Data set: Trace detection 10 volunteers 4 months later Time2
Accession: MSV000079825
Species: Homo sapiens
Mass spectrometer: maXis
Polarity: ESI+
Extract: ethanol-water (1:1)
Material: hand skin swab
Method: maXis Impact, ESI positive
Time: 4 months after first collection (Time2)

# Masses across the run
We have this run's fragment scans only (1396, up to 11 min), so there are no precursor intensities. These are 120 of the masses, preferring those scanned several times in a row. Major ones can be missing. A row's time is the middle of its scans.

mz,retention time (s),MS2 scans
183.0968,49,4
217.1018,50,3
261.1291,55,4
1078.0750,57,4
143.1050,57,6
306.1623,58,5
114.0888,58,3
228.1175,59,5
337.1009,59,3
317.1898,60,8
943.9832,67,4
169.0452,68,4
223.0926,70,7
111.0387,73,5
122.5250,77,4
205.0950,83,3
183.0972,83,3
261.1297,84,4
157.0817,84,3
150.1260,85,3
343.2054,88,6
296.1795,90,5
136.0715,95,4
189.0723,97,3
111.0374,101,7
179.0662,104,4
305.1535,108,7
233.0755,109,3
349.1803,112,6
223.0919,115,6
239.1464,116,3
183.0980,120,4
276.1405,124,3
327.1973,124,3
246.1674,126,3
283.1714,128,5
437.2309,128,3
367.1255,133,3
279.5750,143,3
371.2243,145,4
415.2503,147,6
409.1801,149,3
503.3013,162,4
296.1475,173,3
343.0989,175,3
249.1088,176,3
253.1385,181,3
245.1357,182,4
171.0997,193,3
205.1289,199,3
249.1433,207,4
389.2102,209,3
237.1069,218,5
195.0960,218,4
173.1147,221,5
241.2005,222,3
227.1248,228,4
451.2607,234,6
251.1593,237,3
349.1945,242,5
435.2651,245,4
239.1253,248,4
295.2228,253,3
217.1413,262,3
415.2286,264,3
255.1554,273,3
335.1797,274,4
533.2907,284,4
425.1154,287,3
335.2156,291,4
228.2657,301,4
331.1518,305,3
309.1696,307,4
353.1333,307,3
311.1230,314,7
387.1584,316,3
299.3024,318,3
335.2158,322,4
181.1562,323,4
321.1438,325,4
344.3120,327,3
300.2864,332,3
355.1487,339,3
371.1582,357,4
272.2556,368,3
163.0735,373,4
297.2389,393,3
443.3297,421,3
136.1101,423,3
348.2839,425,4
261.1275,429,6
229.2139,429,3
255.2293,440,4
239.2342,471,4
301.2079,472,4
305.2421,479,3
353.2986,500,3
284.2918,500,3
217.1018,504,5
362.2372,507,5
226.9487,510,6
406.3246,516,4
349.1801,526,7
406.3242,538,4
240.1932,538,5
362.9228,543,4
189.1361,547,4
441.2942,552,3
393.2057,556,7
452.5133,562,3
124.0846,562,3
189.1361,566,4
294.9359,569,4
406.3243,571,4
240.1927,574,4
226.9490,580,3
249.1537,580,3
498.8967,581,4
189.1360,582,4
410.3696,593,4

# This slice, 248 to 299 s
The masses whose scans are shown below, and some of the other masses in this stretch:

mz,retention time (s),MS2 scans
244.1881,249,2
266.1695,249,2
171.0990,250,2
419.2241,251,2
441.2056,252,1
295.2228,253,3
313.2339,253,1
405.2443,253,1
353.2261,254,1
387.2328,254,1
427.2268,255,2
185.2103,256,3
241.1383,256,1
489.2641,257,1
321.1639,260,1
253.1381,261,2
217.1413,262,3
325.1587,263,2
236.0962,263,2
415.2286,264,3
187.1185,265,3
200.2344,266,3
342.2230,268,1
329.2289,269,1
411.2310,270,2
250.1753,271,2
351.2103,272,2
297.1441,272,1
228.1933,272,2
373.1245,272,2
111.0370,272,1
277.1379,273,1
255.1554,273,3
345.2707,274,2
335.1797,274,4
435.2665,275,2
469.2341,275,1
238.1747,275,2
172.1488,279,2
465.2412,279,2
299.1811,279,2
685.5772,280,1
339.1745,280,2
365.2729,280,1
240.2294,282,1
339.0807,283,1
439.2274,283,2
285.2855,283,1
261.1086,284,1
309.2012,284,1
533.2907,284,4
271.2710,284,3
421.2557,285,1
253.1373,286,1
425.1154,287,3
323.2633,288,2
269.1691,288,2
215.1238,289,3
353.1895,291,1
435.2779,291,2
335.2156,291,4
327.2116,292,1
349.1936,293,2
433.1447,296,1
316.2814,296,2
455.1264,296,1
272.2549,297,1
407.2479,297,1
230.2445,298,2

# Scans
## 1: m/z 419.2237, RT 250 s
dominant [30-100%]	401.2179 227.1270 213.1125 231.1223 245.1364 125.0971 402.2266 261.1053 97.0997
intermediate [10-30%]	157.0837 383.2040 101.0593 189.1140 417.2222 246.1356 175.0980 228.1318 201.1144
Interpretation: Tentative composition C20H35O9+.
Fragment ions:
401.2179 C20H33O8+
383.2040 C20H31O7+
245.1364 C12H21O5+
231.1223 C11H19O5+
227.1270 C12H19O4+
213.1125 C11H17O4+
189.1140 C9H17O4+
175.0980 C8H15O4+
125.0971 C8H13O+
101.0593 C5H9O2+
97.0997 C7H13+

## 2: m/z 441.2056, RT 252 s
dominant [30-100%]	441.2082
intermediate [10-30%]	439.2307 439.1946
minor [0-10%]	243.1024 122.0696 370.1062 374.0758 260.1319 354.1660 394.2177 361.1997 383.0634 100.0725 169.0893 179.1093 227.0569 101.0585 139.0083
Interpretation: Ion formula C20H34NaO9+; adduct and structure open. Another ion of the same compound would help confirm this.

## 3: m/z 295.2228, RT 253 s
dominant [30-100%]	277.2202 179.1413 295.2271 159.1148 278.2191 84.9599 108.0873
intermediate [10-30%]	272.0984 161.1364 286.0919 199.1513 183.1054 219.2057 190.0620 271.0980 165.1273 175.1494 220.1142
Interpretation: Tentative composition C18H31O3+. A better scan would help confirm this. Some main peaks are unassigned, so the spectrum may be mixed.

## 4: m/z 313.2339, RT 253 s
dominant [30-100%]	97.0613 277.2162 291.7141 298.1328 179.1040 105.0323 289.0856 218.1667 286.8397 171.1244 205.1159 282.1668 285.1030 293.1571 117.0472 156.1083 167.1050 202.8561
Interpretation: Tentative composition C18H33O4+. A better scan would help confirm this. Some main peaks are unassigned, so the spectrum may be mixed.

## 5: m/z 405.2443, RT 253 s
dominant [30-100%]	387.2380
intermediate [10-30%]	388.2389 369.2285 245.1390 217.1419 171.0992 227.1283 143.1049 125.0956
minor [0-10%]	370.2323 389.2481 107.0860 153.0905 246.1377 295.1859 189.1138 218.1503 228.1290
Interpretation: Tentative composition C20H37O8+.
Fragment ions:
387.2380 C20H35O7+
369.2285 C20H33O6+
245.1390 C12H21O5+
227.1283 C12H19O4+
217.1419 C11H21O4+
189.1138 C9H17O4+
153.0905 C9H13O2+
143.1049 C8H15O2+
125.0956 C8H13O+
107.0860 C8H11+

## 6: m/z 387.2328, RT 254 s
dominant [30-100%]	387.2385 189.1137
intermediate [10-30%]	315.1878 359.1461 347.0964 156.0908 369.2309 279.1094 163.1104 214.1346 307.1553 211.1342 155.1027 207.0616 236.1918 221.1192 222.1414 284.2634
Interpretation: Tentative composition C20H35O7+. Another ion of the same compound would help confirm this. Some main peaks are unassigned, so the spectrum may be mixed.

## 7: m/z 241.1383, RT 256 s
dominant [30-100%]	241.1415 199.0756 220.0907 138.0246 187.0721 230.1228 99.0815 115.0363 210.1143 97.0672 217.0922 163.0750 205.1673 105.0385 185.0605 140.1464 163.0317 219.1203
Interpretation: Tentative composition C11H22NaO4+. Another ion of the same compound would help confirm this. Some main peaks are unassigned, so the spectrum may be mixed.

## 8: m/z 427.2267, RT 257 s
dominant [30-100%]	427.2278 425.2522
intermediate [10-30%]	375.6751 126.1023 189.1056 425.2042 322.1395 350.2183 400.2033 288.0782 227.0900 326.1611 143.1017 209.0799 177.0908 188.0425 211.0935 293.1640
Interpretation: Ion formula C20H36NaO8+; adduct and structure open. Another ion of the same compound would help confirm this.

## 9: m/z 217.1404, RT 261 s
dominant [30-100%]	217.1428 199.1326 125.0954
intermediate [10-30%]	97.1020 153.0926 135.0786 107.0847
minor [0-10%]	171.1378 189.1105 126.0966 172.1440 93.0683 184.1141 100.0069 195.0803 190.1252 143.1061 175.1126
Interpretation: Tentative composition C11H21O4+. A better scan would help confirm this. Confidence 0.67.
Ranked candidates for C11H20O4 [M+H]+:
azelaic acid monoethyl ester, CCOC(=O)CCCCCCCC(=O)O (0.43)
none of these (0.57)
Fragment ions:
217.1428 C11H21O4+ precursor
199.1326 C11H19O3+
189.1105 C9H17O4+
171.1378 C10H19O2+
153.0926 C9H13O2+
143.1061 C8H15O2+
135.0786 C9H11O+
125.0954 C8H13O+
107.0847 C8H11+
97.1020 C7H13+
93.0683 C7H9+

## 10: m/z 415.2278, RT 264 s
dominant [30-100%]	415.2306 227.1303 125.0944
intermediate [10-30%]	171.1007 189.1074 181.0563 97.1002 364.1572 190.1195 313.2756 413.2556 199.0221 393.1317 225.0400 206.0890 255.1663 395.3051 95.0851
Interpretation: Tentative composition C21H35O8+. Another ion of the same compound would help confirm this. Some main peaks are unassigned, so the spectrum may be mixed.

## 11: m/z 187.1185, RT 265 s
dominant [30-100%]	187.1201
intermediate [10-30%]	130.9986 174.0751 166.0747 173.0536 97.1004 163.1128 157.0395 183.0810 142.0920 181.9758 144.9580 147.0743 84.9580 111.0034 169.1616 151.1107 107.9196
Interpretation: Tentative composition C10H16N2Na+. Another ion of the same compound would help confirm this. Some main peaks are unassigned, so the spectrum may be mixed.

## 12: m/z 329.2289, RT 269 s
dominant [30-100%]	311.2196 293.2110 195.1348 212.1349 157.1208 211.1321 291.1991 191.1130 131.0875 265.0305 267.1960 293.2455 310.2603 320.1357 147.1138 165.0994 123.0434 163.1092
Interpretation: Tentative composition C18H33O5+. A better scan would help confirm this. Some main peaks are unassigned, so the spectrum may be mixed.

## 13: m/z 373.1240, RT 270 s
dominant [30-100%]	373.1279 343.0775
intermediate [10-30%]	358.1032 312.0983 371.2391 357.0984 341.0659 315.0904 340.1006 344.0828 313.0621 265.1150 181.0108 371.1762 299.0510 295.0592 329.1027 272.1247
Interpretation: Tentative composition C20H21O7+. A better scan would help confirm this.

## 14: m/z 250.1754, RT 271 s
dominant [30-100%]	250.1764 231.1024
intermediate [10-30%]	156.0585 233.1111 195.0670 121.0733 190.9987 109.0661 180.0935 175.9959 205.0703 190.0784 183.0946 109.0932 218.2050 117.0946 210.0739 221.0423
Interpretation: Tentative composition C13H25NNaO2+. Another ion of the same compound would help confirm this. Some main peaks are unassigned, so the spectrum may be mixed.

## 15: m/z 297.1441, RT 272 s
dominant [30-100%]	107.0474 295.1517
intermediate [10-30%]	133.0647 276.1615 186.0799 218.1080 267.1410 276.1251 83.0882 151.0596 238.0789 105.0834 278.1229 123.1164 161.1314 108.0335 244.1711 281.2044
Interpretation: Tentative composition C19H21O3+. A better scan would help confirm this.

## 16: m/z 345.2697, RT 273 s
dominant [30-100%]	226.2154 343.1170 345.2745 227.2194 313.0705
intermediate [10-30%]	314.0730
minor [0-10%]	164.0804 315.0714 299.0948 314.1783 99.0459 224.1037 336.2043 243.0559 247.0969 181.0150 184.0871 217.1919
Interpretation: Tentative composition C18H37N2O4+. A better scan would help confirm this.

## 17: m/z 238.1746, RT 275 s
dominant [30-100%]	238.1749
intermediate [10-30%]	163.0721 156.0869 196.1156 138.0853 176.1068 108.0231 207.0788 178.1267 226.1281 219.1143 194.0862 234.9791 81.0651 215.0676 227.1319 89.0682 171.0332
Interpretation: Tentative composition C12H25NNaO2+. Another ion of the same compound would help confirm this. Some main peaks are unassigned, so the spectrum may be mixed.

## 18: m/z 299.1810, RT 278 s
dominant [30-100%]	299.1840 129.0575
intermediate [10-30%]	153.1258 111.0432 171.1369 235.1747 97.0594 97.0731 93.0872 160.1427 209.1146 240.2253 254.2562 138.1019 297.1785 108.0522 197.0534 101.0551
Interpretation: Tentative composition C16H27O5+. A better scan would help confirm this. Some main peaks are unassigned, so the spectrum may be mixed.

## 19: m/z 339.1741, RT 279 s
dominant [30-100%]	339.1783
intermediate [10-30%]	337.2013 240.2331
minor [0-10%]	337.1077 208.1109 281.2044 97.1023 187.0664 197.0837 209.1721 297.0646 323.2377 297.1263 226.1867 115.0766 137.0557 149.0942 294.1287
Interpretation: Ion formula C16H28NaO6+; adduct and structure open. Another ion of the same compound would help confirm this.

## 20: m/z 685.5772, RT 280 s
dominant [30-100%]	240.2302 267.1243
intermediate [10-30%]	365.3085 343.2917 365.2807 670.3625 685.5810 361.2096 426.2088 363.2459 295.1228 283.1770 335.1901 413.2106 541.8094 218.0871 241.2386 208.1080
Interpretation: [2M+H]+ of C19H38N2O3; a weak lead is Lauramidopropyl betaine, CCCCCCCCCCCC(=O)NCCC[N+](C)(C)CC(=O)[O-] or something close to it. Another ion of the same compound would help confirm this. Confidence 0.62.
Fragment ions:
685.5810 C38H77N4O6+ precursor
343.2917 C19H39N2O3+
241.2386 C13H29N4+
240.2302 C15H30NO+
208.1080 C10H14N3O2+

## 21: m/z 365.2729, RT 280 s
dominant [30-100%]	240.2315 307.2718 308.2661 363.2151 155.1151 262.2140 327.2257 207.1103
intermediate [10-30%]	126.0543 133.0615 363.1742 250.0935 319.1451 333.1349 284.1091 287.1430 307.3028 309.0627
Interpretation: Appears at about the same time as scan 20, and together they fit one molecule, C19H38N2O3, as [2M+H]+ there and [M+Na]+ here. The ion is then C19H38N2NaO3+.

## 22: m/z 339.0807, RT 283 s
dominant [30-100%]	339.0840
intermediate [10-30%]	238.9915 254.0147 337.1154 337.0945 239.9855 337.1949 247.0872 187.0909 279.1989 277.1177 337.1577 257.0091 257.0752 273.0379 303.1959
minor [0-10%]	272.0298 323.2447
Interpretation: Tentative composition C17H16NaO6+. A better scan would help confirm this.

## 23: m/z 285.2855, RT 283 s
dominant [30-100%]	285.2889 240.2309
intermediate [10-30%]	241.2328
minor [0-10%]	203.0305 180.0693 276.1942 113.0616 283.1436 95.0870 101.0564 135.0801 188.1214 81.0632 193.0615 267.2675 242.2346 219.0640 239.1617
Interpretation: Ion C17H37N2O+, likely [M+H]+ of C17H36N2O; structure open. A better scan would help confirm this. Confidence 0.74.
Fragment ions:
285.2889 C17H37N2O+ precursor
240.2309 C15H30NO+

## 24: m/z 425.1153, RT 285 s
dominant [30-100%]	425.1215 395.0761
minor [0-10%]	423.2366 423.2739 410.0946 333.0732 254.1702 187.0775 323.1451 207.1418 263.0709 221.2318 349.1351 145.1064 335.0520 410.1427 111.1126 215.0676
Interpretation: Ion C21H22NaO8+, likely [M+Na]+ of C21H22O8; structure open. A better scan would help confirm this. Confidence 0.77.
Fragment ions:
425.1215 C21H22NaO8+ precursor
395.0761 C19H16NaO8+

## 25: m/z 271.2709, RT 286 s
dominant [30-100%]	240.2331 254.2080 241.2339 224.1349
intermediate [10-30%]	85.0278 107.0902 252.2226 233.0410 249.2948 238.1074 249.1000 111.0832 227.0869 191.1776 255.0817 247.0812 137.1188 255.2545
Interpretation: Tentative composition C16H35N2O+. A better scan would help confirm this. Some main peaks are unassigned, so the spectrum may be mixed.

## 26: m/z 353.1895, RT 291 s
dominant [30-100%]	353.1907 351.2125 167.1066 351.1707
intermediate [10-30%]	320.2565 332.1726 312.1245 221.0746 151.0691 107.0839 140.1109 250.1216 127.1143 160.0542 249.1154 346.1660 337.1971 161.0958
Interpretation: Tentative composition C17H30NaO6+. Another ion of the same compound would help confirm this. Some main peaks are unassigned, so the spectrum may be mixed.

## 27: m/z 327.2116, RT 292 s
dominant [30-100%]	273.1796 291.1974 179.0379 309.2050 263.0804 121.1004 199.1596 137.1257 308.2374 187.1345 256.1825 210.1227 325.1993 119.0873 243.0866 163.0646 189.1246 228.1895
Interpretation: Tentative composition C18H31O5+. A better scan would help confirm this. Some main peaks are unassigned, so the spectrum may be mixed.

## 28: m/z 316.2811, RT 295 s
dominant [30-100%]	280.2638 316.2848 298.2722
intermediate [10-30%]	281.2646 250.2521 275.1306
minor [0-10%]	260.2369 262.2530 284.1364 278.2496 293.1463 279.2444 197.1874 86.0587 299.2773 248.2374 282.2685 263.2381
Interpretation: Tentative composition C18H38NO3+. Confidence 0.79.
Fragment ions:
316.2848 C18H38NO3+ precursor
298.2722 C18H36NO2+
280.2638 C18H34NO+
263.2381 C18H31O+
262.2530 C18H32N+
250.2521 C17H32N+
248.2374 C17H30N+
86.0587 C4H8NO+

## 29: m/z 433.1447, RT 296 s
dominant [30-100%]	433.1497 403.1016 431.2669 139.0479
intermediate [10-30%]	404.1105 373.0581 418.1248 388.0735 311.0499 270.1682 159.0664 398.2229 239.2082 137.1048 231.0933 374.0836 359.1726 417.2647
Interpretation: Tentative composition C22H25O9+. A better scan would help confirm this.

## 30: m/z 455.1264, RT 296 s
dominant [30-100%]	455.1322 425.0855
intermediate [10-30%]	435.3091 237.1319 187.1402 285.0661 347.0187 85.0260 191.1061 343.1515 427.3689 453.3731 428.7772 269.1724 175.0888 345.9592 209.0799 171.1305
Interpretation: Tentative composition C22H24NaO9+. Another ion of the same compound would help confirm this. Some main peaks are unassigned, so the spectrum may be mixed.

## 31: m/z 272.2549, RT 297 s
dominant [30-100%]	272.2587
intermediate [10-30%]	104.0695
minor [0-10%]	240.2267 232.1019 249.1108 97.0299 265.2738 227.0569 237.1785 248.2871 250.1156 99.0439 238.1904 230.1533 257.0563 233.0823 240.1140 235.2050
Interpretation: Tentative composition C16H34NO2+. A better scan would help confirm this.

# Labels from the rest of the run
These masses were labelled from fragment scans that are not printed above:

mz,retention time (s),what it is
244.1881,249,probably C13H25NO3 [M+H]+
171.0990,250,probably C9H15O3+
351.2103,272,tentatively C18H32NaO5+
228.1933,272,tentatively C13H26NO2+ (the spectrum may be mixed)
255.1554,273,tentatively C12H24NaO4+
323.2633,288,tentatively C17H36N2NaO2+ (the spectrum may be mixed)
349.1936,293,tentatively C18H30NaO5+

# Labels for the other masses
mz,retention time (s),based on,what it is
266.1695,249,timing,probably [M+Na]+ of the molecule that gives 244.1881 (C13H25NO3)
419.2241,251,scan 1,tentatively C20H35O9+
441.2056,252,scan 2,probably C20H34NaO9+
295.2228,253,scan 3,tentatively C18H31O3+ (the spectrum may be mixed)
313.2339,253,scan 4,tentatively C18H33O4+ (the spectrum may be mixed)
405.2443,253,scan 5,tentatively C20H37O8+
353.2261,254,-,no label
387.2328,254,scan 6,tentatively C20H35O7+ (the spectrum may be mixed)
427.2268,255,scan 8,probably C20H36NaO8+
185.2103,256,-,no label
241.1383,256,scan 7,tentatively C11H22NaO4+ (the spectrum may be mixed)
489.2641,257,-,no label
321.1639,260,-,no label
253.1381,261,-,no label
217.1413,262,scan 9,tentatively C11H21O4+
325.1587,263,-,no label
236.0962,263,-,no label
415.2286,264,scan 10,tentatively C21H35O8+ (the spectrum may be mixed)
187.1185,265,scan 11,tentatively C10H16N2Na+ (the spectrum may be mixed)
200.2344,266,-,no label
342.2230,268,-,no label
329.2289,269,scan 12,tentatively C18H33O5+ (the spectrum may be mixed)
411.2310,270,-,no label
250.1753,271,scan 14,tentatively C13H25NNaO2+ (the spectrum may be mixed)
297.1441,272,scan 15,tentatively C19H21O3+
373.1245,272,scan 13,tentatively C20H21O7+
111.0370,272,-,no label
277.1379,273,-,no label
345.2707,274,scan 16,tentatively C18H37N2O4+
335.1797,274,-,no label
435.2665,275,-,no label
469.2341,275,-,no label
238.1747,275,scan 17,tentatively C12H25NNaO2+ (the spectrum may be mixed)
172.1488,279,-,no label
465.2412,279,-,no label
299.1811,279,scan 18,tentatively C16H27O5+ (the spectrum may be mixed)
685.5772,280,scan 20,"tentatively Lauramidopropyl betaine or an isomer, C19H38N2O3 [2M+H]+, usually a lab contaminant"
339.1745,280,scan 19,probably C16H28NaO6+
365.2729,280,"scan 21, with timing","probably [M+Na]+ of the molecule that gives 685.5772 (tentatively Lauramidopropyl betaine or an isomer), usually a lab contaminant"
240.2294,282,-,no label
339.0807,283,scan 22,tentatively C17H16NaO6+
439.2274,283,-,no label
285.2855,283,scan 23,probably C17H36N2O [M+H]+
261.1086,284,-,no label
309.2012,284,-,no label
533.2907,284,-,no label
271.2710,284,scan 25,tentatively C16H35N2O+ (the spectrum may be mixed)
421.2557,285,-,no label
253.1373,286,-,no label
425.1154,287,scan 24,probably C21H22O8 [M+Na]+
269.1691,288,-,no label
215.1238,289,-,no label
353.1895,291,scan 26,tentatively C17H30NaO6+ (the spectrum may be mixed)
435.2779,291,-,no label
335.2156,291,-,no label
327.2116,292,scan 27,tentatively C18H31O5+ (the spectrum may be mixed)
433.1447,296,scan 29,tentatively C22H25O9+
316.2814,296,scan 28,tentatively C18H38NO3+
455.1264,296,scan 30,tentatively C22H24NaO9+ (the spectrum may be mixed)
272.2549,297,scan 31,tentatively C16H34NO2+
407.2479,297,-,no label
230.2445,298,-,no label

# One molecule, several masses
- At 249 s, 2 masses probably come from one molecule, C13H25NO3: 244.1881 [M+H]+ and 266.1695 [M+Na]+.
- At 280 s, 2 masses probably come from one molecule, tentatively Lauramidopropyl betaine or an isomer (C19H38N2O3), usually a lab contaminant: 685.5772 [2M+H]+ and 365.2729 [M+Na]+.